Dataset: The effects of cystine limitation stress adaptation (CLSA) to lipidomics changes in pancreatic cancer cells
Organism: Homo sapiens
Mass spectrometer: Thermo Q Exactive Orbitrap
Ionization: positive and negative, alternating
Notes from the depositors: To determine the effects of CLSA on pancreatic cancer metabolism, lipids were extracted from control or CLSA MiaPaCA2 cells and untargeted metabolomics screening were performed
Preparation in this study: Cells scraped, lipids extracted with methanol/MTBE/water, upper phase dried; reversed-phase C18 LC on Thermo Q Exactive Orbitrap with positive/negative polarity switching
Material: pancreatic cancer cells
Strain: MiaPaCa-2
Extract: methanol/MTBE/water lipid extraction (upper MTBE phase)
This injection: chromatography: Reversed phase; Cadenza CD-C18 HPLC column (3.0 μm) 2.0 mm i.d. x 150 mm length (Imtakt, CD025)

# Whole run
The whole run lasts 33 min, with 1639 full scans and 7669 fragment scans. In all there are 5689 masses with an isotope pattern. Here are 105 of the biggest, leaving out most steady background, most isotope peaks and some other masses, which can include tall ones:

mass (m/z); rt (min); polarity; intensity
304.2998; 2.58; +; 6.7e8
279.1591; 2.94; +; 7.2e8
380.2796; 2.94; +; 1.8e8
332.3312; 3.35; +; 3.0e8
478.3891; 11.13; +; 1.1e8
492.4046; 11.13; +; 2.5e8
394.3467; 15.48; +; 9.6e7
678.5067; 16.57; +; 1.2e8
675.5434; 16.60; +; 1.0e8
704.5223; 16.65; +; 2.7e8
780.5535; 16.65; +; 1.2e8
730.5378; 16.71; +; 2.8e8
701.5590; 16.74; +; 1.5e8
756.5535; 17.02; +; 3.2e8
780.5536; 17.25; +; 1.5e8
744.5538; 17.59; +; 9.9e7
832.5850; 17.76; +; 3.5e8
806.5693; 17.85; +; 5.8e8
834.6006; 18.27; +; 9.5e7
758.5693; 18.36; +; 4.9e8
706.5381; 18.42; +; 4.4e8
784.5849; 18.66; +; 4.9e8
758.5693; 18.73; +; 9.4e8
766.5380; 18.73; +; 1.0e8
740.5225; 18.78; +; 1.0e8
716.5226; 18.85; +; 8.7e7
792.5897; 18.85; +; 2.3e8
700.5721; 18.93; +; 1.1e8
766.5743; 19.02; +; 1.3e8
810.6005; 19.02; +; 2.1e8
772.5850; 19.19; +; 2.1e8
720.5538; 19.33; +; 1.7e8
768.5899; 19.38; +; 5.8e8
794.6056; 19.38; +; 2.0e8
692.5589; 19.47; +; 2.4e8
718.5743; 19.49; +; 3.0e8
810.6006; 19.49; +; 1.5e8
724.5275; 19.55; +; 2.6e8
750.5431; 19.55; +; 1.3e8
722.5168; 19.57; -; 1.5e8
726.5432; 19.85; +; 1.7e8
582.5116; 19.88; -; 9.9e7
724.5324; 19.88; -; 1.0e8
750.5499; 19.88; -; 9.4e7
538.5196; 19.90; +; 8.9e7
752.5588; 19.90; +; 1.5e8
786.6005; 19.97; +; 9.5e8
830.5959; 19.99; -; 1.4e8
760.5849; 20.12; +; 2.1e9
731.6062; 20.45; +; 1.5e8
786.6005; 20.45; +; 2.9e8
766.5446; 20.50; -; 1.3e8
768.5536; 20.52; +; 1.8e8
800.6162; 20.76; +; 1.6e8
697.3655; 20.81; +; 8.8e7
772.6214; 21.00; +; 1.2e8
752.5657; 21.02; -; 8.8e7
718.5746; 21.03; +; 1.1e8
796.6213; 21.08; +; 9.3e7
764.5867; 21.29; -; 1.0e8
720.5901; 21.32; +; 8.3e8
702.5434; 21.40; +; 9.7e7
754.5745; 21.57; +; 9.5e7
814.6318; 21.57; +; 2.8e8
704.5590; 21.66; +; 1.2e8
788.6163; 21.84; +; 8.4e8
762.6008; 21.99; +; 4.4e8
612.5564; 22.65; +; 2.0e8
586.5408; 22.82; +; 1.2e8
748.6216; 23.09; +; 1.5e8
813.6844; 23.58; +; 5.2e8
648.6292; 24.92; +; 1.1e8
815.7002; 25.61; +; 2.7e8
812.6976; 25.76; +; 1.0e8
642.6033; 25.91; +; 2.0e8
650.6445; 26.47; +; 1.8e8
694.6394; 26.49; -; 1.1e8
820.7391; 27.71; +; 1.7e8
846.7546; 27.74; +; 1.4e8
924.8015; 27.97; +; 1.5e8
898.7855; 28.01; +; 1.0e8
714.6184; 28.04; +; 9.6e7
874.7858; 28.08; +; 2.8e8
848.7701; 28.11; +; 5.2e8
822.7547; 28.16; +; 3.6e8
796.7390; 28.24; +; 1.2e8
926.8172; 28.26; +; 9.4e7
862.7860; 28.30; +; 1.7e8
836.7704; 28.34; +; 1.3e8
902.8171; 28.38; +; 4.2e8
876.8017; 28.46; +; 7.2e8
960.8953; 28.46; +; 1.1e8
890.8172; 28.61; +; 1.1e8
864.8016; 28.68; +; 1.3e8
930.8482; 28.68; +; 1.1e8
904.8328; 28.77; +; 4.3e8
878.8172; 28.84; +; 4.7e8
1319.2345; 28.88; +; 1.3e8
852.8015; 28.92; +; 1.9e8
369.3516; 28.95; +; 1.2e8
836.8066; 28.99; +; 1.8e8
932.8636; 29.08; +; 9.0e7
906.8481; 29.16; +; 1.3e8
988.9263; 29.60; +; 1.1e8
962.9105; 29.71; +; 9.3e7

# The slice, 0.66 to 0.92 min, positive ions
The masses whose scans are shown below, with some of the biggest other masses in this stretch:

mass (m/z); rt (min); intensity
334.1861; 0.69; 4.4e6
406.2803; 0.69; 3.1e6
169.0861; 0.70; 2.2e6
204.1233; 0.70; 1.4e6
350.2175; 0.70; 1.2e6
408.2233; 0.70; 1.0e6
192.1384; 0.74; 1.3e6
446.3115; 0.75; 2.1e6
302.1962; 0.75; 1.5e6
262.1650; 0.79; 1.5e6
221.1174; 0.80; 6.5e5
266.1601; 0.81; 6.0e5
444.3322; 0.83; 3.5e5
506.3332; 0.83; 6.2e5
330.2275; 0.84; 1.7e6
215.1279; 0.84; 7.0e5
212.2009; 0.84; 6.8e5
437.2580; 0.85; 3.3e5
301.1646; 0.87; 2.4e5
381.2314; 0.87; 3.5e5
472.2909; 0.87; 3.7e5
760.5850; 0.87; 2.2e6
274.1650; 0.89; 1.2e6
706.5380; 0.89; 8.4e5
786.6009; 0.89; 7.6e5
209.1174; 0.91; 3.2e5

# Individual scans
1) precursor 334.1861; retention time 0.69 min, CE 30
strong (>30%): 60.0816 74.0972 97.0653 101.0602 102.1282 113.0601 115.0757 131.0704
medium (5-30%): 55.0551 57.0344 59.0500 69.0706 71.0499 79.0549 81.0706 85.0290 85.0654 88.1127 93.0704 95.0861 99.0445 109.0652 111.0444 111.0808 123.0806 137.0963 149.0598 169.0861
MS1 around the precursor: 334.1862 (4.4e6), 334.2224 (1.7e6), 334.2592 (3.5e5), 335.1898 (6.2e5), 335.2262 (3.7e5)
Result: Composition C15H28NO7+; not identified further.
Peaks:
- 55.0551: C4H7+
- 57.0344: C3H5O+
- 59.0500: C3H7O+
- 69.0706: C5H9+
- 71.0499: C4H7O+
- 79.0549: C6H7+
- 81.0706: C6H9+
- 85.0290: C4H5O2+
- 85.0654: C5H9O+
- 93.0704: C7H9+
- 95.0861: C7H11+
- 97.0653: C6H9O+
- 99.0445: C5H7O2+
- 101.0602: C5H9O2+
- 109.0652: C7H9O+
- 111.0444: C6H7O2+
- 111.0808: C7H11O+
- 113.0601: C6H9O2+
- 115.0757: C6H11O2+
- 123.0806: C8H11O+
- 131.0704: C6H11O3+
- 137.0963: C9H13O+
- 149.0598: C9H9O2+
- 169.0861: C9H13O3+

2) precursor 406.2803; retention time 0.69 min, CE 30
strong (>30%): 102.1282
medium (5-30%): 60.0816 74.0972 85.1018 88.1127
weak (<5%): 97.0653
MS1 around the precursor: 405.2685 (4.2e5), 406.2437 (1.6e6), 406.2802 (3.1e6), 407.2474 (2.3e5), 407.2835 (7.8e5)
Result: Ion formula probably C20H40NO7+. This ion alone may not settle the call.
Peaks:
- 60.0816: C3H10N+
- 74.0972: C4H12N+
- 85.1018: C6H13+
- 88.1127: C5H14N+
- 102.1282: C6H16N+

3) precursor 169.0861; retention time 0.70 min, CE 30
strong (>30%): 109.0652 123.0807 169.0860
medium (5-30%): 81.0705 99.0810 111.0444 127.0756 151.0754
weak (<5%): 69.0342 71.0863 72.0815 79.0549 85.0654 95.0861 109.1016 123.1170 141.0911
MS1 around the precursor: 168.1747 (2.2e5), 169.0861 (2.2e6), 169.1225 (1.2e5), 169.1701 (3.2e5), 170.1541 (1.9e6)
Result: Composition C9H13O3+; not identified further.
Peaks:
- 81.0705: C6H9+
- 95.0861: C7H11+
- 99.0810: C6H11O+
- 109.0652: C7H9O+
- 111.0444: C6H7O2+
- 123.0807: C8H11O+
- 127.0756: C7H11O2+
- 141.0911: C8H13O2+
- 151.0754: C9H11O2+
- 169.0860: precursor

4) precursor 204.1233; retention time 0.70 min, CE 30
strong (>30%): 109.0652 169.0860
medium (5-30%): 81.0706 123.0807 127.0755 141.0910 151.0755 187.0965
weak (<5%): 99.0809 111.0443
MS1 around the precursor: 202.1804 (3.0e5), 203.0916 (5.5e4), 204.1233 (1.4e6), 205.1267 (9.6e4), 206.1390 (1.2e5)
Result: Composition C9H18NO4+; not identified further.
Peaks:
- 81.0706: C6H9+
- 109.0652: C7H9O+
- 111.0443: C6H7O2+
- 123.0807: C8H11O+
- 127.0755: C7H11O2+
- 141.0910: C8H13O2+
- 151.0755: C9H11O2+
- 169.0860: C9H13O3+
- 187.0965: C9H15O4+

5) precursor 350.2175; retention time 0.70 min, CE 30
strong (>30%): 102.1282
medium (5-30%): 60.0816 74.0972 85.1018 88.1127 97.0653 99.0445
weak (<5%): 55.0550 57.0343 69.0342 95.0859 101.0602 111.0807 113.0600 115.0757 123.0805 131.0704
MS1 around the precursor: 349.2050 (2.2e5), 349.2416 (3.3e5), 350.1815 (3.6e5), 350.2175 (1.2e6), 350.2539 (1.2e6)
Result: Composition C16H32NO7+; not identified further.
Peaks:
- 85.1018: C6H13+
- 97.0653: C6H9O+
- 99.0445: C5H7O2+

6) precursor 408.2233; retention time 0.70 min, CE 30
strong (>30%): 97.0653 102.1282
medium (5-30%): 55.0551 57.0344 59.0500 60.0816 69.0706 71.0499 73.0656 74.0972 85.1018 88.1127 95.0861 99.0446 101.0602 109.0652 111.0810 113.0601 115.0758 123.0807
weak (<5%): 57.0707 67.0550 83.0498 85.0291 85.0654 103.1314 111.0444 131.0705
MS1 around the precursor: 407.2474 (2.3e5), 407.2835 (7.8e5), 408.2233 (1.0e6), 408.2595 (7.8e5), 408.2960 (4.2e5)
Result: Ion formula probably C18H34NO9+. The spectrum may be mixed.
Peaks:
- 55.0551: C4H7+
- 57.0344: C3H5O+
- 59.0500: C3H7O+
- 69.0706: C5H9+
- 71.0499: C4H7O+
- 73.0656: C4H9O+
- 85.0654: C5H9O+
- 85.1018: C6H13+
- 95.0861: C7H11+
- 97.0653: C6H9O+
- 99.0446: C5H7O2+
- 101.0602: C5H9O2+
- 109.0652: C7H9O+
- 111.0810: C7H11O+
- 113.0601: C6H9O2+
- 115.0758: C6H11O2+
- 123.0807: C8H11O+
- 131.0705: C6H11O3+

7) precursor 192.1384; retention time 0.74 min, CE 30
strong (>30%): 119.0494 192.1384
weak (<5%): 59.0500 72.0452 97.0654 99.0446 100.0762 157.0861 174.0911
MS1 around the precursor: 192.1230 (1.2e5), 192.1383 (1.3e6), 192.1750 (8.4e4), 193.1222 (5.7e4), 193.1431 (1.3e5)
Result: Composition C12H18NO+; not identified further.
Peaks:
- 97.0654: C6H9O+
- 100.0762: C5H10NO+
- 119.0494: C8H7O+
- 192.1384: precursor

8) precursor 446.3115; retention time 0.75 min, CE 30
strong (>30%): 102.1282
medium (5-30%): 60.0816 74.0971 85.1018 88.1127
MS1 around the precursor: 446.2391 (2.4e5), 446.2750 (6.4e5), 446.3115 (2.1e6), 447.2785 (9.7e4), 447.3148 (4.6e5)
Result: Precursor ion composition C23H44NO7+; no structure assigned.
Peaks:
- 60.0816: C3H10N+
- 74.0971: C4H12N+
- 85.1018: C6H13+
- 88.1127: C5H14N+
- 102.1282: C6H16N+

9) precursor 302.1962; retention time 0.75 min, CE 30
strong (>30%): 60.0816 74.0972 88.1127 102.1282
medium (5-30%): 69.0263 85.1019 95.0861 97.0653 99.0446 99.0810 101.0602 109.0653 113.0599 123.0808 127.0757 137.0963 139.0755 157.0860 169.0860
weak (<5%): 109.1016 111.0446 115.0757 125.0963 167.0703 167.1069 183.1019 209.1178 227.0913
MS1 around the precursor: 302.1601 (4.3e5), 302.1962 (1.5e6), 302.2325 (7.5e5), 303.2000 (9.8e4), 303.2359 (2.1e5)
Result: Composition C15H28NO5+; not identified further.
Peaks:
- 85.1019: C6H13+
- 95.0861: C7H11+
- 97.0653: C6H9O+
- 99.0446: C5H7O2+
- 99.0810: C6H11O+
- 101.0602: C5H9O2+
- 109.0653: C7H9O+
- 109.1016: C8H13+
- 113.0599: C6H9O2+
- 115.0757: C6H11O2+
- 123.0808: C8H11O+
- 125.0963: C8H13O+
- 127.0757: C7H11O2+
- 137.0963: C9H13O+
- 139.0755: C8H11O2+
- 157.0860: C8H13O3+
- 167.1069: C10H15O2+
- 169.0860: C9H13O3+

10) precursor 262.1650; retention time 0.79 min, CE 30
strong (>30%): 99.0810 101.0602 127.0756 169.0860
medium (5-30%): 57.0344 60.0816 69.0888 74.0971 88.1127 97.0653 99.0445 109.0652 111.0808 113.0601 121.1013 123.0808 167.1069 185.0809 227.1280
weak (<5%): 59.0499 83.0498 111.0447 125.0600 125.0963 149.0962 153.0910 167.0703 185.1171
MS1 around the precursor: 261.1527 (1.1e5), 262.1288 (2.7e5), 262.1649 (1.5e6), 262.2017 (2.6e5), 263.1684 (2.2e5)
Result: Composition C12H24NO5+; not identified further.
Peaks:
- 57.0344: C3H5O+
- 59.0499: C3H7O+
- 83.0498: C5H7O+
- 97.0653: C6H9O+
- 99.0445: C5H7O2+
- 99.0810: C6H11O+
- 101.0602: C5H9O2+
- 109.0652: C7H9O+
- 111.0808: C7H11O+
- 113.0601: C6H9O2+
- 121.1013: C9H13+
- 123.0808: C8H11O+
- 125.0600: C7H9O2+
- 127.0756: C7H11O2+
- 167.0703: C9H11O3+
- 167.1069: C10H15O2+
- 169.0860: C9H13O3+
- 185.0809: C9H13O4+
- 227.1280: C12H19O4+

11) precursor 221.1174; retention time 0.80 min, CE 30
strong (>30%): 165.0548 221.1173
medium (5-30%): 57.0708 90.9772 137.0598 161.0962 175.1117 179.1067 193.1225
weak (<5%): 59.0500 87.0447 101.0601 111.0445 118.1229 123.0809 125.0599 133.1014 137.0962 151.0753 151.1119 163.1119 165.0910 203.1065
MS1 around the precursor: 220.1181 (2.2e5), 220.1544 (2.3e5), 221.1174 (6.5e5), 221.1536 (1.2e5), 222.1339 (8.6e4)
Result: Composition C13H17O3+; not identified further.
Peaks:
- 57.0708: C4H9+
- 59.0500: C3H7O+
- 87.0447: C4H7O2+
- 101.0601: C5H9O2+
- 123.0809: C8H11O+
- 125.0599: C7H9O2+
- 133.1014: C10H13+
- 137.0598: C8H9O2+
- 151.1119: C10H15O+
- 161.0962: C11H13O+
- 165.0548: C9H9O3+
- 165.0910: C10H13O2+
- 175.1117: C12H15O+
- 179.1067: C11H15O2+
- 193.1225: C12H17O2+
- 203.1065: C13H15O2+
- 221.1173: precursor

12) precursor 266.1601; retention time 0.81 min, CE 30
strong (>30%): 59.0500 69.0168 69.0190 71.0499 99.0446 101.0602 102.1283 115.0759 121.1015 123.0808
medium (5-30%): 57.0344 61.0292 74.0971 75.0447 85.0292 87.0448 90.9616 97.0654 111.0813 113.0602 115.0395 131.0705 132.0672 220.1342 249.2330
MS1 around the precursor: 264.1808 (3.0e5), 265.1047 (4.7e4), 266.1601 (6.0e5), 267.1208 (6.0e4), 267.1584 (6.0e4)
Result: Composition C11H24NO6+; not identified further.
Peaks:
- 57.0344: C3H5O+
- 59.0500: C3H7O+
- 61.0292: C2H5O2+
- 71.0499: C4H7O+
- 75.0447: C3H7O2+
- 85.0292: C4H5O2+
- 87.0448: C4H7O2+
- 97.0654: C6H9O+
- 99.0446: C5H7O2+
- 101.0602: C5H9O2+
- 111.0813: C7H11O+
- 113.0602: C6H9O2+
- 115.0395: C5H7O3+
- 115.0759: C6H11O2+
- 121.1015: C9H13+
- 123.0808: C8H11O+
- 131.0705: C6H11O3+

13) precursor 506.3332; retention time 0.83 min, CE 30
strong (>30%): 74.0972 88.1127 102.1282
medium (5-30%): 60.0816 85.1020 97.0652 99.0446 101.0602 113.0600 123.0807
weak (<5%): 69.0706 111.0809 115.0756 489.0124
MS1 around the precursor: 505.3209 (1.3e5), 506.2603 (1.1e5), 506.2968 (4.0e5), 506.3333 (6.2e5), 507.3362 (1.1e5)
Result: Candidate ion formulas, none certain: C25H48NO9+ 0.81. If C25H48NO9+: fragment formulas: 123.0807 C8H11O+, 113.0600 C6H9O2+, 101.0602 C5H9O2+, 99.0446 C5H7O2+, 97.0652 C6H9O+, 85.1020 C6H13+.

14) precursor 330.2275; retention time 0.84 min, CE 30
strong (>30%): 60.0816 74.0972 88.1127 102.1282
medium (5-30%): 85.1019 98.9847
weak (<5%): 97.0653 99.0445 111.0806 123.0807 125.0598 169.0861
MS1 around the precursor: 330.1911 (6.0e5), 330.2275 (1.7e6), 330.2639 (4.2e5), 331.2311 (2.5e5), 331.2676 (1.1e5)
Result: Candidate ion formulas, none certain: C17H32NO5+ 0.82. If right, neutral C17H31NO5, [M+H]+. If C17H32NO5+: assigned product ions: 169.0861 C9H13O3+, 123.0807 C8H11O+, 102.1282 C6H16N+, 97.0653 C6H9O+, 88.1127 C5H14N+, 85.1019 C6H13+, 74.0972 C4H12N+, 60.0816 C3H10N+.

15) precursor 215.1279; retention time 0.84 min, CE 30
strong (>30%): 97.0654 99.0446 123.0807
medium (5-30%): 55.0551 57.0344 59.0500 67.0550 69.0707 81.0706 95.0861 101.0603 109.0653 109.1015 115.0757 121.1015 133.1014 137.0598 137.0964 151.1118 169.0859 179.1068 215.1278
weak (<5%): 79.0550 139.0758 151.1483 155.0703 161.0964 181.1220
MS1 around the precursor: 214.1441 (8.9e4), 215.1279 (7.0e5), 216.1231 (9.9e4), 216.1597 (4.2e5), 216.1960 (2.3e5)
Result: Ion C11H19O4+, likely [M+H]+ of C11H18O4; structure open.
Peaks:
- 55.0551: C4H7+
- 57.0344: C3H5O+
- 59.0500: C3H7O+
- 67.0550: C5H7+
- 69.0707: C5H9+
- 81.0706: C6H9+
- 95.0861: C7H11+
- 97.0654: C6H9O+
- 99.0446: C5H7O2+
- 101.0603: C5H9O2+
- 109.0653: C7H9O+
- 109.1015: C8H13+
- 115.0757: C6H11O2+
- 121.1015: C9H13+
- 123.0807: C8H11O+
- 133.1014: C10H13+
- 137.0598: C8H9O2+
- 137.0964: C9H13O+
- 139.0758: C8H11O2+
- 151.1118: C10H15O+
- 169.0859: C9H13O3+
- 179.1068: C11H15O2+
- 215.1278: precursor

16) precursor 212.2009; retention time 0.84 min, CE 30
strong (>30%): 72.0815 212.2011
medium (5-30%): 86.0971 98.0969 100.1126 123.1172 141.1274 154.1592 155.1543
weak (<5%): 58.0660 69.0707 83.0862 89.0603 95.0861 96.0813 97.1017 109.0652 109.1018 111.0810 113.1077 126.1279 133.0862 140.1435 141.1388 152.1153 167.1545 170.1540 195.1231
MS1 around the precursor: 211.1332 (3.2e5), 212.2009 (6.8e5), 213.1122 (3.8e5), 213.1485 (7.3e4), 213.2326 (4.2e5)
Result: Composition C13H26NO+; not identified further.
Peaks:
- 58.0660: C3H8N+
- 69.0707: C5H9+
- 72.0815: C4H10N+
- 83.0862: C6H11+
- 86.0971: C5H12N+
- 96.0813: C6H10N+
- 97.1017: C7H13+
- 98.0969: C6H12N+
- 100.1126: C6H14N+
- 123.1172: C9H15+
- 126.1279: C8H16N+
- 141.1274: C9H17O+
- 154.1592: C10H20N+
- 212.2011: precursor

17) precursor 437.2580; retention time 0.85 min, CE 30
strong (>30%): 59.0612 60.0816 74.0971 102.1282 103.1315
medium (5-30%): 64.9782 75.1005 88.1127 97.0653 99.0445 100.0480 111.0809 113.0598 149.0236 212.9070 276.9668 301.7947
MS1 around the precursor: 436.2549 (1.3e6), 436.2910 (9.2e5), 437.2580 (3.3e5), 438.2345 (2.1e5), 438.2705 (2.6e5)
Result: Low-mass fragments fit 113.0598 C6H9O2+, 111.0809 C7H11O+, 102.1282 C6H16N+, 99.0445 C5H7O2+, 97.0653 C6H9O+, 88.1127 C5H14N+, 74.0971 C4H12N+, 60.0816 C3H10N+, 59.0612 C2H7N2+.

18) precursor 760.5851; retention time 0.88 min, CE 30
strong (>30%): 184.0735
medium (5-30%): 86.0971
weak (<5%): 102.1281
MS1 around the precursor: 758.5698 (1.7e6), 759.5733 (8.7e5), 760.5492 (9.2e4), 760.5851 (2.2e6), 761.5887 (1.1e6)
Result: Level 3: PC 34:1 | C42H82NO8P | [M+H]+. Only the total of carbons and double bonds is known.
Peaks:
- 86.0971: C5H12N+
- 184.0735: C5H15NO4P+

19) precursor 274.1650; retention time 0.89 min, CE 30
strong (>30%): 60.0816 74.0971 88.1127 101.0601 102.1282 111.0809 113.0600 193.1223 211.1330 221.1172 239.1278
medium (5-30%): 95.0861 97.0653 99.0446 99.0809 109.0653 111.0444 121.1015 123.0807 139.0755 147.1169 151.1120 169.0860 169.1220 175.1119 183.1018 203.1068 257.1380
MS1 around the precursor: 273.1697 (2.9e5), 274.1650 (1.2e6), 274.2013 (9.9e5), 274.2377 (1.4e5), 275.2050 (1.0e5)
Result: Composition C13H24NO5+; not identified further.
Peaks:
- 95.0861: C7H11+
- 97.0653: C6H9O+
- 99.0446: C5H7O2+
- 99.0809: C6H11O+
- 101.0601: C5H9O2+
- 109.0653: C7H9O+
- 111.0444: C6H7O2+
- 111.0809: C7H11O+
- 113.0600: C6H9O2+
- 121.1015: C9H13+
- 123.0807: C8H11O+
- 139.0755: C8H11O2+
- 147.1169: C11H15+
- 151.1120: C10H15O+
- 169.0860: C9H13O3+
- 169.1220: C10H17O2+
- 175.1119: C12H15O+
- 183.1018: C10H15O3+
- 193.1223: C12H17O2+
- 203.1068: C13H15O2+
- 211.1330: C12H19O3+
- 221.1172: C13H17O3+
- 239.1278: C13H19O4+
- 257.1380: C13H21O5+

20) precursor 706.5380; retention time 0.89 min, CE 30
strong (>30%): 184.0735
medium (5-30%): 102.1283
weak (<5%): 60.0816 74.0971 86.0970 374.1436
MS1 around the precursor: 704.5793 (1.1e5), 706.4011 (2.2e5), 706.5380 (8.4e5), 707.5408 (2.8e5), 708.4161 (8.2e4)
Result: Level 3: PC 30:0 | C38H76NO8P | [M+H]+.
Peaks:
- 102.1283: C6H16N+
- 184.0735: C5H15NO4P+

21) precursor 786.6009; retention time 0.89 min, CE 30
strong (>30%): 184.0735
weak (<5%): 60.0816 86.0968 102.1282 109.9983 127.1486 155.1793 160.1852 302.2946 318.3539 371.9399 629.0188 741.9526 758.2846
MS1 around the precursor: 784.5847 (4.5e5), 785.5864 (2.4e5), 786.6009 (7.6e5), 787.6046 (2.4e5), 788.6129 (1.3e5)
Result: phosphatidylcholine; PC 36:2; C44H84NO8P; [M+H]+.
Peaks:
- 60.0816: C3H10N+
- 184.0735: C5H15NO4P+

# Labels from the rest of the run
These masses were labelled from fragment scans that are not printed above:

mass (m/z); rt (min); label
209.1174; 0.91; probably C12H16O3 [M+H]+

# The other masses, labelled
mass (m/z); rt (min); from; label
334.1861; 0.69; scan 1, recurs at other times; C15H28NO7+ (perhaps background, or a peak's tail)
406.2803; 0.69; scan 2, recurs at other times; tentatively C20H40NO7+ (perhaps background, or a peak's tail)
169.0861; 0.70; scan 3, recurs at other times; C9H13O3+ (perhaps background, or a peak's tail)
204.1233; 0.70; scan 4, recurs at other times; C9H18NO4+ (perhaps background, or a peak's tail)
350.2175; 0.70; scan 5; C16H32NO7+
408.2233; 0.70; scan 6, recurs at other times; tentatively C18H34NO9+ (the spectrum may be mixed) (perhaps background, or a peak's tail)
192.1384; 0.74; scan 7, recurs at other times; C12H18NO+ (perhaps background, or a peak's tail)
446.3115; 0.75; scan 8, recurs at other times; C23H44NO7+ (perhaps background, or a peak's tail)
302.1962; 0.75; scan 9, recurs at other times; C15H28NO5+ (perhaps background, or a peak's tail)
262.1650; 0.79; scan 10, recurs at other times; C12H24NO5+ (perhaps background, or a peak's tail)
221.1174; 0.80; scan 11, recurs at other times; C13H17O3+ (perhaps background, or a peak's tail)
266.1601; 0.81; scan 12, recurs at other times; C11H24NO6+ (perhaps background, or a peak's tail)
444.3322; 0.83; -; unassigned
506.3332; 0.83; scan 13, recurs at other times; unassigned (perhaps background, or a peak's tail)
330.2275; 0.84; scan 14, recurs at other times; unassigned (perhaps background, or a peak's tail)
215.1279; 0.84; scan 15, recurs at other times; probably C11H18O4 [M+H]+ (perhaps background, or a peak's tail)
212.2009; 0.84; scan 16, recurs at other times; C13H26NO+ (perhaps background, or a peak's tail)
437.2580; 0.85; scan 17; unassigned
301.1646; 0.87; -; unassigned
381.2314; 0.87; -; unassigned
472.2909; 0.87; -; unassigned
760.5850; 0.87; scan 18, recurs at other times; PC 34:1, C42H82NO8P [M+H]+ (perhaps background, or a peak's tail)
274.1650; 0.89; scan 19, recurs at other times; C13H24NO5+ (perhaps background, or a peak's tail)
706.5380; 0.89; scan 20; PC 30:0, C38H76NO8P [M+H]+
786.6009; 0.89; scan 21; PC 36:2, C44H84NO8P [M+H]+